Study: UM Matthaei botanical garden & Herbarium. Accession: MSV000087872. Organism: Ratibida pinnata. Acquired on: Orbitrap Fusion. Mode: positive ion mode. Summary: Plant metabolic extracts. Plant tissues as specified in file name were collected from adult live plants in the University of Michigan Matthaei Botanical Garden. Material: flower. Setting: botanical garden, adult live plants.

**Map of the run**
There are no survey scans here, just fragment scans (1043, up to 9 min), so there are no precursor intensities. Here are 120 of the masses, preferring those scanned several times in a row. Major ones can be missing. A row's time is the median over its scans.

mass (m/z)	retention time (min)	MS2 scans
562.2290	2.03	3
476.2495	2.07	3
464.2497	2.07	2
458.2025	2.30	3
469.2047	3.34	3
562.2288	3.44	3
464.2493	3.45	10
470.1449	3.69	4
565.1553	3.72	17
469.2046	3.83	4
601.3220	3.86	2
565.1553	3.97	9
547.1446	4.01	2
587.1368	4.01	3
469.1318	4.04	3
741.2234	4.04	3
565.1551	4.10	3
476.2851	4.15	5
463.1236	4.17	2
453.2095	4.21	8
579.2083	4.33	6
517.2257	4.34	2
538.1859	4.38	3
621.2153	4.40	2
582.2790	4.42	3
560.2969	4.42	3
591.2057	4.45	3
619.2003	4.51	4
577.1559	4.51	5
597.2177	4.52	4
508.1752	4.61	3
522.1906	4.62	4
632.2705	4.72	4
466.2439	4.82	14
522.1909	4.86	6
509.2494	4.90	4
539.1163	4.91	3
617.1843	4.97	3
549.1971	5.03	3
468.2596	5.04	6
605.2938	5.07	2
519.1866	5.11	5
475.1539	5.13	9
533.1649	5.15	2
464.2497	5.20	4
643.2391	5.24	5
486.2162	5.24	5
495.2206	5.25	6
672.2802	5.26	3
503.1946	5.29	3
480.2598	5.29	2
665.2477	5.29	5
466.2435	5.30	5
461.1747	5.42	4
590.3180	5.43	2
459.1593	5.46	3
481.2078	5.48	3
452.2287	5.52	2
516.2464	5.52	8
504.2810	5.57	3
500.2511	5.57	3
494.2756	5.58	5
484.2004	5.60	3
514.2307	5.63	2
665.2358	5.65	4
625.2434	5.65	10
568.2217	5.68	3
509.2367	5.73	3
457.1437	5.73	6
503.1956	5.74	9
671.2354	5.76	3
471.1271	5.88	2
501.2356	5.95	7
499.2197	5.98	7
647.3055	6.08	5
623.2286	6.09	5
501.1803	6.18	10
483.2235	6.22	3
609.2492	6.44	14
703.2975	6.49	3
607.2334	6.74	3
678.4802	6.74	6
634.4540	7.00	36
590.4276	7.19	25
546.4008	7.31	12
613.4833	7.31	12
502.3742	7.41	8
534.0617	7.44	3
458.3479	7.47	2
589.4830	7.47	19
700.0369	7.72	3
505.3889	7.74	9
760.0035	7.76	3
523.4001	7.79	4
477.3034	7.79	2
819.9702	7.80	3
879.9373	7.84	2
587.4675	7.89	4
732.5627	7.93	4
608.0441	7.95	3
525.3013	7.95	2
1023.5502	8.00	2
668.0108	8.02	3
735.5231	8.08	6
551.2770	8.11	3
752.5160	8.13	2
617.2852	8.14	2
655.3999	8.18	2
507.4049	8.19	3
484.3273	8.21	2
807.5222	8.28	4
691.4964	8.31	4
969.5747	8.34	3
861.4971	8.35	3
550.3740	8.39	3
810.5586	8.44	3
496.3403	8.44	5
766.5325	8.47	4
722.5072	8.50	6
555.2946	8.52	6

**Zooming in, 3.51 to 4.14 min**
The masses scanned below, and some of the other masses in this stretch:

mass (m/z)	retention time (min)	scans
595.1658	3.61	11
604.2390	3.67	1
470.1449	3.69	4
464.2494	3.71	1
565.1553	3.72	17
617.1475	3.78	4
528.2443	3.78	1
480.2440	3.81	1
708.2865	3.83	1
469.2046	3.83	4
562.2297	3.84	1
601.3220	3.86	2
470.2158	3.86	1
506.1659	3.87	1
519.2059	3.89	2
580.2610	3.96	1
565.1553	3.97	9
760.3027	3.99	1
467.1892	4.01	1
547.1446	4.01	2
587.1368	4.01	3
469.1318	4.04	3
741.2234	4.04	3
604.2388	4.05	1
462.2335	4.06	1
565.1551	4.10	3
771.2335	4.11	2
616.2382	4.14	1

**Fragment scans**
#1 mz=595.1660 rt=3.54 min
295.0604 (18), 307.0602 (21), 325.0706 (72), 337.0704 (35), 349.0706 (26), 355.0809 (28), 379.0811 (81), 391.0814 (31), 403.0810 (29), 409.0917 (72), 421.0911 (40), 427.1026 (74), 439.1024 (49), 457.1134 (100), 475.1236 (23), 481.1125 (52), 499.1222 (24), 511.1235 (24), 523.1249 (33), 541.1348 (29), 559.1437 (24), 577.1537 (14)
[M+H]+, C27H30O15, O=c1cc(-c2ccc(O)cc2)oc2c(C3OC(CO)C(O)C(O)C3O)c(O)c(C3OC(CO)C(O)C(O)C3O)c(O)c12, Vicenin 2 [level 2]. (Phenylpropanoids and polyketides / Flavonoids).
Fragment ions: m/z 559.1437 C27H27O13+; m/z 541.1348 C27H25O12+; m/z 523.1249 C27H23O11+; m/z 511.1235 C26H23O11+; m/z 499.1222 C25H23O11+; m/z 481.1125 C25H21O10+; m/z 457.1134 C23H21O10+; m/z 427.1026 C22H19O9+; m/z 355.0809 C19H15O7+; m/z 337.0704 C19H13O6+; m/z 325.0706 C18H13O6+; m/z 307.0602 C18H11O5+; m/z 295.0604 C17H11O5+

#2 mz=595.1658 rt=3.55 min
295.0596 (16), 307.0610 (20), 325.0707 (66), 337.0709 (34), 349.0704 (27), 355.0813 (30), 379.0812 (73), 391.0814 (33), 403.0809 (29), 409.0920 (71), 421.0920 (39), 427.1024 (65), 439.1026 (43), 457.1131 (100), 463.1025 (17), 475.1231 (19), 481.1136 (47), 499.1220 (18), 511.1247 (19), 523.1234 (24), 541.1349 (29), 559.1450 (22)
Level 2: Vicenin 2 | C27H30O15 | [M+H]+ | O=c1cc(-c2ccc(O)cc2)oc2c(C3OC(CO)C(O)C(O)C3O)c(O)c(C3OC(CO)C(O)C(O)C3O)c(O)c12.
Fragment ions: m/z 559.1450 C27H27O13+; m/z 541.1349 C27H25O12+; m/z 523.1234 C27H23O11+; m/z 511.1247 C26H23O11+; m/z 499.1220 C25H23O11+; m/z 481.1136 C25H21O10+; m/z 463.1025 C25H19O9+; m/z 457.1131 C23H21O10+; m/z 427.1024 C22H19O9+; m/z 355.0813 C19H15O7+; m/z 337.0709 C19H13O6+; m/z 325.0707 C18H13O6+; m/z 307.0610 C18H11O5+; m/z 295.0596 C17H11O5+

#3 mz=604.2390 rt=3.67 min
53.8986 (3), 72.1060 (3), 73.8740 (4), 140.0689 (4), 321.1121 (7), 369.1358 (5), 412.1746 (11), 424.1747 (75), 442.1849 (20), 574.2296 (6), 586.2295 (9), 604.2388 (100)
Ion formula probably C30H38NO12+.
Fragment ions: m/z 604.2388 C30H38NO12+ precursor; m/z 586.2295 C30H36NO11+; m/z 574.2296 C29H36NO11+; m/z 442.1849 C24H28NO7+; m/z 424.1747 C24H26NO6+; m/z 412.1746 C23H26NO6+; m/z 321.1121 C20H17O4+

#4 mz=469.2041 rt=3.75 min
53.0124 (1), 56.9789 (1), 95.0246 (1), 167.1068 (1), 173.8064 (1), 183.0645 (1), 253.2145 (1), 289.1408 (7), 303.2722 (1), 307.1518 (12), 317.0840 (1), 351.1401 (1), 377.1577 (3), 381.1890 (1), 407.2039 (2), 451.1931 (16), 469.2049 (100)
Ion C21H34NaO10+, likely [M+Na]+ of C21H34O10; structure open.
Fragment ions: m/z 469.2049 C21H34NaO10+ precursor; m/z 451.1931 C21H32NaO9+; m/z 407.2039 C20H32NaO7+; m/z 381.1890 C18H30NaO7+; m/z 377.1577 C18H26NaO7+; m/z 351.1401 C16H24NaO7+; m/z 317.0840 C11H18NaO9+; m/z 307.1518 C15H24NaO5+; m/z 289.1408 C15H22NaO4+; m/z 253.2145 C14H30NaO2+; m/z 183.0645 C9H11O4+; m/z 167.1068 C10H15O2+

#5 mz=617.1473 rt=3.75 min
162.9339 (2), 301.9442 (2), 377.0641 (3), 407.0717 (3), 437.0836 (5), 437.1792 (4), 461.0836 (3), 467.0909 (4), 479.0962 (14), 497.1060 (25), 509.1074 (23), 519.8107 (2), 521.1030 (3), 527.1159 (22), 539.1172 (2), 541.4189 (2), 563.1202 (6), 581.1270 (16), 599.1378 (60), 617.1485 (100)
Likely Vicenin 2, O=c1cc(-c2ccc(O)cc2)oc2c(C3OC(CO)C(O)C(O)C3O)c(O)c(C3OC(CO)C(O)C(O)C3O)c(O)c12 (C27H30O15, [M+Na]+). Likely class: Flavonoids.
Possible structures for C27H30O15 [M+Na]+ (probability): Vicenin 2, O=c1cc(-c2ccc(O)cc2)oc2c(C3OC(CO)C(O)C(O)C3O)c(O)c(C3OC(CO)C(O)C(O)C3O)c(O)c12 (83%); O=c1c(-c2ccc(O)cc2)coc2c(C3OC(CO)C(O)C(O)C3O)c(O)c(C3OC(CO)C(O)C(O)C3O)c(O)c12 (4%); not listed (13%)
Fragment ions: m/z 617.1485 C27H30NaO15+ precursor; m/z 599.1378 C27H28NaO14+; m/z 527.1159 C24H24NaO12+; m/z 437.0836 C21H18NaO9+; m/z 377.0641 C19H14NaO7+

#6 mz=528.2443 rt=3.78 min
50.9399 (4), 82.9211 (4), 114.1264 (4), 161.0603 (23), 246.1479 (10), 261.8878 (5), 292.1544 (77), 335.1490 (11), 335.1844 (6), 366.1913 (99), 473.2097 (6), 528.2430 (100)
Ion C25H38NO11+, likely [M+H]+ of C25H37NO11; structure open. This scan alone may not settle the call.
Possible structures for C25H37NO11 [M+H]+ (probability): C=CC1C(OC2OC(CO)C(O)C(O)C2O)OC=C(C(=O)OC)C1C=CC1CCCN1CCCC(=O)O (in silico) (10%); not listed (90%)
Fragment ions: m/z 528.2430 C25H38NO11+ precursor; m/z 366.1913 C19H28NO6+; m/z 335.1844 C19H27O5+; m/z 335.1490 C18H23O6+; m/z 292.1544 C16H22NO4+; m/z 246.1479 C15H20NO2+; m/z 161.0603 C10H9O2+

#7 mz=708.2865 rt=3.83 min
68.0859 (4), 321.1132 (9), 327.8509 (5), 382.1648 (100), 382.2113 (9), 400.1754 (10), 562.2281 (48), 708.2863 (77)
Ion formula probably C34H46NO15+.
Fragment ions: m/z 708.2863 C34H46NO15+ precursor; m/z 562.2281 C28H36NO11+; m/z 400.1754 C22H26NO6+; m/z 382.1648 C22H24NO5+; m/z 321.1132 C20H17O4+

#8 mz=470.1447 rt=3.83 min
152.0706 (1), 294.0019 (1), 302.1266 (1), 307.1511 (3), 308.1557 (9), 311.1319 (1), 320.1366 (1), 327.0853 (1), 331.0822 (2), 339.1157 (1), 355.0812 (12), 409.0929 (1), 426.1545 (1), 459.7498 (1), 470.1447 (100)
Precursor loses CO2 to 426.1545. Formula candidates: C21H26N3NaO6P+, score 0.15. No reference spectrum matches.

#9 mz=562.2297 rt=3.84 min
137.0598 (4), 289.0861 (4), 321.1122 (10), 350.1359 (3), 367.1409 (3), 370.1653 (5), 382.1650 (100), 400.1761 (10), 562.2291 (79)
Ion C28H36NO11+, likely [M+H]+ of C28H35NO11; structure open.
Fragment ions: m/z 562.2291 C28H36NO11+ precursor; m/z 400.1761 C22H26NO6+; m/z 382.1650 C22H24NO5+; m/z 370.1653 C21H24NO5+; m/z 321.1122 C20H17O4+; m/z 289.0861 C19H13O3+

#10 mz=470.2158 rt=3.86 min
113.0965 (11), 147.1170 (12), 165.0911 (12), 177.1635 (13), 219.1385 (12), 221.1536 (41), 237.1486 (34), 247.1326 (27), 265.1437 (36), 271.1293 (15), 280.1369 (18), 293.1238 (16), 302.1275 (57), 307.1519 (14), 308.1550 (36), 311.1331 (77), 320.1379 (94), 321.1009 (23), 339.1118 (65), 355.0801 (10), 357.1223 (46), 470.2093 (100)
Small ions: 147.1170 C11H15+, 113.0965 C7H13O+. No confident formula. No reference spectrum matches.

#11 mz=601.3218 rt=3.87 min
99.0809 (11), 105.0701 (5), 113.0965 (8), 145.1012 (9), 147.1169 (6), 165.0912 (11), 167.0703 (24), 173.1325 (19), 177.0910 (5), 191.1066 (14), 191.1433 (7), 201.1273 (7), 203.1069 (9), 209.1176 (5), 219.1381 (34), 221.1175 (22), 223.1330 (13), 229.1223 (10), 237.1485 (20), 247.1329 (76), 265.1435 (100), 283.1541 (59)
Ion formula C30H49O12+; adduct and structure open.
Fragment ions: m/z 283.1541 C15H23O5+; m/z 265.1435 C15H21O4+; m/z 247.1329 C15H19O3+; m/z 237.1485 C14H21O3+; m/z 229.1223 C15H17O2+; m/z 223.1330 C13H19O3+; m/z 221.1175 C13H17O3+; m/z 219.1381 C14H19O2+; m/z 209.1176 C12H17O3+; m/z 203.1069 C13H15O2+; m/z 201.1273 C14H17O+; m/z 191.1433 C13H19O+; m/z 191.1066 C12H15O2+; m/z 177.0910 C11H13O2+; m/z 173.1325 C13H17+; m/z 167.0703 C9H11O3+; m/z 165.0912 C10H13O2+; m/z 147.1169 C11H15+; m/z 145.1012 C11H13+; m/z 113.0965 C7H13O+; m/z 105.0701 C8H9+; m/z 99.0809 C6H11O+

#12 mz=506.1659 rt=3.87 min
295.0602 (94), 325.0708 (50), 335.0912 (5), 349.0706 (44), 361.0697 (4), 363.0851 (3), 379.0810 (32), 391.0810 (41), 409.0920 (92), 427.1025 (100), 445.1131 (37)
Ion formula probably C24H28NO11+.
Fragment ions: m/z 445.1131 C22H21O10+; m/z 427.1025 C22H19O9+; m/z 409.0920 C22H17O8+; m/z 391.0810 C22H15O7+; m/z 379.0810 C21H15O7+; m/z 325.0708 C18H13O6+; m/z 295.0602 C17H11O5+

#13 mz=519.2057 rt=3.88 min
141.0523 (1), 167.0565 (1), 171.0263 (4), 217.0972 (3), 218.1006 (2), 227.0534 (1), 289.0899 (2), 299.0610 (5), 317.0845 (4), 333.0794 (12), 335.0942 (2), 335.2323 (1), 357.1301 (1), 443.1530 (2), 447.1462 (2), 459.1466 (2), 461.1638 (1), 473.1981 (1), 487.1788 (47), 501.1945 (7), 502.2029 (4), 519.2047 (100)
Ion formula probably C21H36NaO13+. This scan alone may not settle the call.
Fragment ions: m/z 519.2047 C21H36NaO13+ precursor; m/z 501.1945 C21H34NaO12+; m/z 487.1788 C20H32NaO12+; m/z 447.1462 C17H28NaO12+; m/z 335.0942 C11H20NaO10+; m/z 333.0794 C11H18NaO10+; m/z 317.0845 C11H18NaO9+; m/z 299.0610 C9H15O11+; m/z 289.0899 C10H18NaO8+; m/z 171.0263 C5H8NaO5+

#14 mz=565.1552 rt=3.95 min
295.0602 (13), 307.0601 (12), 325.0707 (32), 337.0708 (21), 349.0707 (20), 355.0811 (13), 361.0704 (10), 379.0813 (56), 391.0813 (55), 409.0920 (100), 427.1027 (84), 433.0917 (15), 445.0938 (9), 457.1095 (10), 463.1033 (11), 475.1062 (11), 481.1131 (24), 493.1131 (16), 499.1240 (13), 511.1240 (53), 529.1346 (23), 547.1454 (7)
Neutral formula C26H28O14 ([M+H]+); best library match Isoschaftoside, SMILES O=c1cc(-c2ccc(O)cc2)oc2c(C3OC(CO)C(O)C(O)C3O)c(O)c(C3OCC(O)C(O)C3O)c(O)c12. The spectrum does not separate it from Schaftoside (O=c1cc(-c2ccc(O)cc2)oc2c(C3OCC(O)C(O)C3O)c(O)c(C3OC(CO)C(O)C(O)C3O)c(O)c12).
Fragment ions: m/z 529.1346 C26H25O12+; m/z 511.1240 C26H23O11+; m/z 499.1240 C25H23O11+; m/z 493.1131 C26H21O10+; m/z 481.1131 C25H21O10+; m/z 475.1062 C19H23O14+; m/z 463.1033 C25H19O9+; m/z 445.0938 C25H17O8+; m/z 433.0917 C24H17O8+; m/z 427.1027 C22H19O9+; m/z 355.0811 C19H15O7+; m/z 337.0708 C19H13O6+; m/z 325.0707 C18H13O6+; m/z 307.0601 C18H11O5+; m/z 295.0602 C17H11O5+

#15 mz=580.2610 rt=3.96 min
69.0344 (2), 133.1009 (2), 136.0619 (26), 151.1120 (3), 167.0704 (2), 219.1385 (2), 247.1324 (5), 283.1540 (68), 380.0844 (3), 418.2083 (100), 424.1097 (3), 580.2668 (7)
Ion formula probably C25H42NO14+. This scan alone may not settle the call.
Fragment ions: m/z 580.2668 C25H42NO14+ precursor; m/z 418.2083 C19H32NO9+; m/z 283.1540 C15H23O5+; m/z 247.1324 C15H19O3+

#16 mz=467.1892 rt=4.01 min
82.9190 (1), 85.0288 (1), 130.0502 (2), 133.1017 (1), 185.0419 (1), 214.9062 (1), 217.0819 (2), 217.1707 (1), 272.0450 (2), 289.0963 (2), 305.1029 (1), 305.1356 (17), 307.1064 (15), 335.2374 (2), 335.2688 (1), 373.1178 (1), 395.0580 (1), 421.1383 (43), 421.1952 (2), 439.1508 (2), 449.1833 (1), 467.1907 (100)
Ion formula C21H32NaO10+; adduct and structure open. This scan alone may not settle the call.

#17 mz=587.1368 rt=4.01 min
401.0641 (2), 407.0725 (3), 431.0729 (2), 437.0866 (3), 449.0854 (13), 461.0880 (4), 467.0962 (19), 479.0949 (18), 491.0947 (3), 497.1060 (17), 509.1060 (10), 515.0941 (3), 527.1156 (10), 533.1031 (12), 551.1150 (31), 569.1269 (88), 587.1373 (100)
Appears at about the same time as scan 14, and the two masses fit one molecule, C26H28O14, as [M+H]+ there and [M+Na]+ here. Going by this scan only: Tentative: Schaftoside (C26H28O14, [M+Na]+), O=c1cc(-c2ccc(O)cc2)oc2c(C3OCC(O)C(O)C3O)c(O)c(C3OC(CO)C(O)C(O)C3O)c(O)c12, or a close isomer. The spectrum does not separate it from Isoschaftoside (O=c1cc(-c2ccc(O)cc2)oc2c(C3OC(CO)C(O)C(O)C3O)c(O)c(C3OCC(O)C(O)C3O)c(O)c12). Compound class: Phenylpropanoids and polyketides > Flavonoids.
Fragment ions: m/z 587.1373 C26H28NaO14+ precursor; m/z 569.1269 C26H26NaO13+; m/z 527.1156 C24H24NaO12+; m/z 479.0949 C23H20NaO10+; m/z 461.0880 C25H17O9+; m/z 407.0725 C20H16NaO8+; m/z 401.0641 C23H13O7+

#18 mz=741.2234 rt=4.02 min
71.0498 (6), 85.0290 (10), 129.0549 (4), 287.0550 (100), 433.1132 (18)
Ion C33H41O19+, likely [M+H]+ of C33H40O19; structure open. Likely class: Flavonoids.
Possible structures for C33H40O19 [M+H]+ (probability): Kaempferol-3-Glucoside-2''-Rhamnoside-7-Rhamnoside, CC1OC(Oc2cc(O)c3c(=O)c(OC4OC(CO)C(O)C(O)C4OC4OC(C)C(O)C(O)C4O)c(-c4ccc(O)cc4)oc3c2)C(O)C(O)C1O (16%); CC1OC(Oc2cc(O)c3c(=O)c(OC4OC(C)C(O)C(O)C4OC4OC(CO)C(O)C(O)C4O)c(-c4ccc(O)cc4)oc3c2)C(O)C(O)C1O (10%); CC1OC(Oc2c(-c3ccc(O)cc3)oc3cc(OC4OC(CO)C(O)C(O)C4OC4OC(C)C(O)C(O)C4O)cc(O)c3c2=O)C(O)C(O)C1O (9%); CC1OC(Oc2cc(O)c3c(=O)c(OC4OC(C)C(OC5OC(CO)C(O)C(O)C5O)C(O)C4O)c(-c4ccc(O)cc4)oc3c2)C(O)C(O)C1O (8%); not listed (57%)
Fragment ions: m/z 433.1132 C21H21O10+; m/z 287.0550 C15H11O6+; m/z 85.0290 C4H5O2+; m/z 71.0498 C4H7O+

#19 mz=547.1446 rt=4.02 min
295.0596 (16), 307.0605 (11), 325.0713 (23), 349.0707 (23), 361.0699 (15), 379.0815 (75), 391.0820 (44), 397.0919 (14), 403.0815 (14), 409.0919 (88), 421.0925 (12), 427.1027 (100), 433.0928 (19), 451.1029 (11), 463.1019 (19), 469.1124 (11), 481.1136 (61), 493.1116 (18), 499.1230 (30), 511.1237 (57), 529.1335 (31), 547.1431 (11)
Elutes with scan 14, and together they fit one molecule, C26H28O14, as [M+H]+ there and [M+H-H2O]+ here. That would make the ion C26H27O13+.
Fragment ions: m/z 547.1431 C26H27O13+ precursor; m/z 529.1335 C26H25O12+; m/z 511.1237 C26H23O11+; m/z 499.1230 C25H23O11+; m/z 493.1116 C26H21O10+; m/z 481.1136 C25H21O10+; m/z 469.1124 C24H21O10+; m/z 463.1019 C25H19O9+; m/z 451.1029 C24H19O9+; m/z 433.0928 C24H17O8+; m/z 427.1027 C22H19O9+; m/z 421.0925 C23H17O8+; m/z 409.0919 C22H17O8+; m/z 403.0815 C23H15O7+; m/z 397.0919 C21H17O8+; m/z 379.0815 C21H15O7+; m/z 349.0707 C20H13O6+; m/z 325.0713 C18H13O6+; m/z 307.0605 C18H11O5+; m/z 295.0596 C17H11O5+

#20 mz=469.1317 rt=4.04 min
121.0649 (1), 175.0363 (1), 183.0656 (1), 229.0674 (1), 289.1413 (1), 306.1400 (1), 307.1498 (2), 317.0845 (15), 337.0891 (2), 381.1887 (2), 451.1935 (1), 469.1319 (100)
[M+Na]+ of C19H26O12; probably Gaultherin, COC(=O)c1ccccc1OC1OC(COC2OCC(O)C(O)C2O)C(O)C(O)C1O or a near isomer. Likely class: Organooxygen compounds.
Possible structures for C19H26O12 [M+Na]+ (probability): Gaultherin, COC(=O)c1ccccc1OC1OC(COC2OCC(O)C(O)C2O)C(O)C(O)C1O (39%); not listed (61%)
Fragment ions: m/z 469.1319 C19H26NaO12+ precursor; m/z 337.0891 C14H18NaO8+; m/z 317.0845 C11H18NaO9+; m/z 183.0656 C9H11O4+; m/z 175.0363 C8H8NaO3+

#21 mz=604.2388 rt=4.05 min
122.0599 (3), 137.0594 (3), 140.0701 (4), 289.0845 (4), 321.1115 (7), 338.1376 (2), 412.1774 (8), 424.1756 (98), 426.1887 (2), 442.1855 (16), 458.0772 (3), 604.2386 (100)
Ion formula probably C30H38NO12+.
Fragment ions: m/z 604.2386 C30H38NO12+ precursor; m/z 442.1855 C24H28NO7+; m/z 424.1756 C24H26NO6+; m/z 412.1774 C23H26NO6+; m/z 321.1115 C20H17O4+

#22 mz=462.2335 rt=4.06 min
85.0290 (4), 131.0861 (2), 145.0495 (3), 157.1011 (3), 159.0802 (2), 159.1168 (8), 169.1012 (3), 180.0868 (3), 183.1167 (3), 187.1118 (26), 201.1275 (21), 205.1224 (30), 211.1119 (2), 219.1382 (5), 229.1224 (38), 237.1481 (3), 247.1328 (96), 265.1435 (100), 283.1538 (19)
Ion C21H36NO10+, likely [M+NH4]+ of C21H32O10; structure open.
Fragment ions: m/z 283.1538 C15H23O5+; m/z 265.1435 C15H21O4+; m/z 247.1328 C15H19O3+; m/z 229.1224 C15H17O2+; m/z 219.1382 C14H19O2+; m/z 205.1224 C13H17O2+; m/z 201.1275 C14H17O+; m/z 187.1118 C13H15O+; m/z 159.1168 C12H15+; m/z 85.0290 C4H5O2+

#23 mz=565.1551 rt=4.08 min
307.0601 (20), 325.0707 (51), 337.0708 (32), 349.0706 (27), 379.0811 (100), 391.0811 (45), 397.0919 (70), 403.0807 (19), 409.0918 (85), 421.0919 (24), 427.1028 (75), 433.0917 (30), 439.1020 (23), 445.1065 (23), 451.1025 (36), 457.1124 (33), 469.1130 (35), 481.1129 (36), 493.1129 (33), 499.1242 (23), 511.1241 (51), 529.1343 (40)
Ion formula C26H29O14+; adduct and structure open. Likely class: Flavonoids.
Fragment ions: m/z 529.1343 C26H25O12+; m/z 511.1241 C26H23O11+; m/z 499.1242 C25H23O11+; m/z 493.1129 C26H21O10+; m/z 481.1129 C25H21O10+; m/z 469.1130 C24H21O10+; m/z 457.1124 C23H21O10+; m/z 451.1025 C24H19O9+; m/z 439.1020 C23H19O9+; m/z 433.0917 C24H17O8+; m/z 427.1028 C22H19O9+; m/z 421.0919 C23H17O8+; m/z 403.0807 C23H15O7+; m/z 397.0919 C21H17O8+; m/z 337.0708 C19H13O6+; m/z 325.0707 C18H13O6+; m/z 307.0601 C18H11O5+

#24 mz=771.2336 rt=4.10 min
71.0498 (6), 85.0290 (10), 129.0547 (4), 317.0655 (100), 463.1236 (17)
[M+H]+ of C34H42O20; a weak lead is COc1cc(-c2oc3cc(OC4OC(COC5OC(C)C(O)C(O)C5O)C(O)C(O)C4O)cc(O)c3c(=O)c2OC2OC(C)C(O)C(O)C2O)ccc1O or something close to it. Likely class: Flavonoids.
Fragment ions: m/z 463.1236 C22H23O11+; m/z 317.0655 C16H13O7+; m/z 85.0290 C4H5O2+; m/z 71.0498 C4H7O+

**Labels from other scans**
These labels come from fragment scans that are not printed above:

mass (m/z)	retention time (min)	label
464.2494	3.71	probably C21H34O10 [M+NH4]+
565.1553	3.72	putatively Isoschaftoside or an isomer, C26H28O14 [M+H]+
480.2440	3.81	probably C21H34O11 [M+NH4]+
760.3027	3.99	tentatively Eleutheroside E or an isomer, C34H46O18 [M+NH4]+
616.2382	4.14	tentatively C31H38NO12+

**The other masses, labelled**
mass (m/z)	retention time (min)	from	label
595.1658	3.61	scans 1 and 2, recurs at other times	putatively Vicenin 2, C27H30O15 [M+H]+ (perhaps background, or a peak's tail)
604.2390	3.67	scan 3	tentatively C30H38NO12+
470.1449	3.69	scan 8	unknown
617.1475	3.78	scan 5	likely Vicenin 2, C27H30O15 [M+Na]+
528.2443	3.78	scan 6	probably C25H37NO11 [M+H]+
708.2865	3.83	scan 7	tentatively C34H46NO15+
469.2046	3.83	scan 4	probably C21H34O10 [M+Na]+
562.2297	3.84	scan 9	probably C28H35NO11 [M+H]+
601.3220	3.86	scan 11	C30H49O12+
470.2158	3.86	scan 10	unknown
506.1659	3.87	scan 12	tentatively C24H28NO11+
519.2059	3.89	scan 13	tentatively C21H36NaO13+
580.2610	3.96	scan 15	tentatively C25H42NO14+
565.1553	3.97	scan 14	putatively Isoschaftoside or an isomer, C26H28O14 [M+H]+
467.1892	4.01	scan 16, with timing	probably [M+Na]+ of the molecule that gives 462.2335 (C21H32O10)
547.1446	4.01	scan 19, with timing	probably [M+H-H2O]+ of the molecule that gives 565.1553 (putatively Isoschaftoside or an isomer)
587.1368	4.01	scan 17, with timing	tentatively Schaftoside or an isomer, C26H28O14 [M+Na]+, though it may just be [M+Na]+ of the molecule that gives 565.1553 (putatively Isoschaftoside or an isomer)
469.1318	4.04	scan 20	likely Gaultherin or an isomer, C19H26O12 [M+Na]+
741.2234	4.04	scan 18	probably C33H40O19 [M+H]+
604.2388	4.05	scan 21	tentatively C30H38NO12+
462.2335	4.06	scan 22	probably C21H32O10 [M+NH4]+
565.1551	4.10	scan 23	C26H29O14+
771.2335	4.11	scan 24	tentatively COc1cc(-c2oc3cc(OC4OC(COC5OC(C)C(O)C(O)C5O)C(O)C(O)C4O)cc(O)c3c(=O)c2OC2OC(C)C(O)C(O)C2O)ccc1O or an isomer, C34H42O20 [M+H]+

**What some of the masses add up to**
- At 3.97 min, 2 masses probably come from one molecule, putatively Isoschaftoside or an isomer (C26H28O14): 565.1553 [M+H]+ and 547.1446 [M+H-H2O]+.
- At 4.06 min, 2 masses probably come from one molecule, C21H32O10: 462.2335 [M+NH4]+ and 467.1892 [M+Na]+.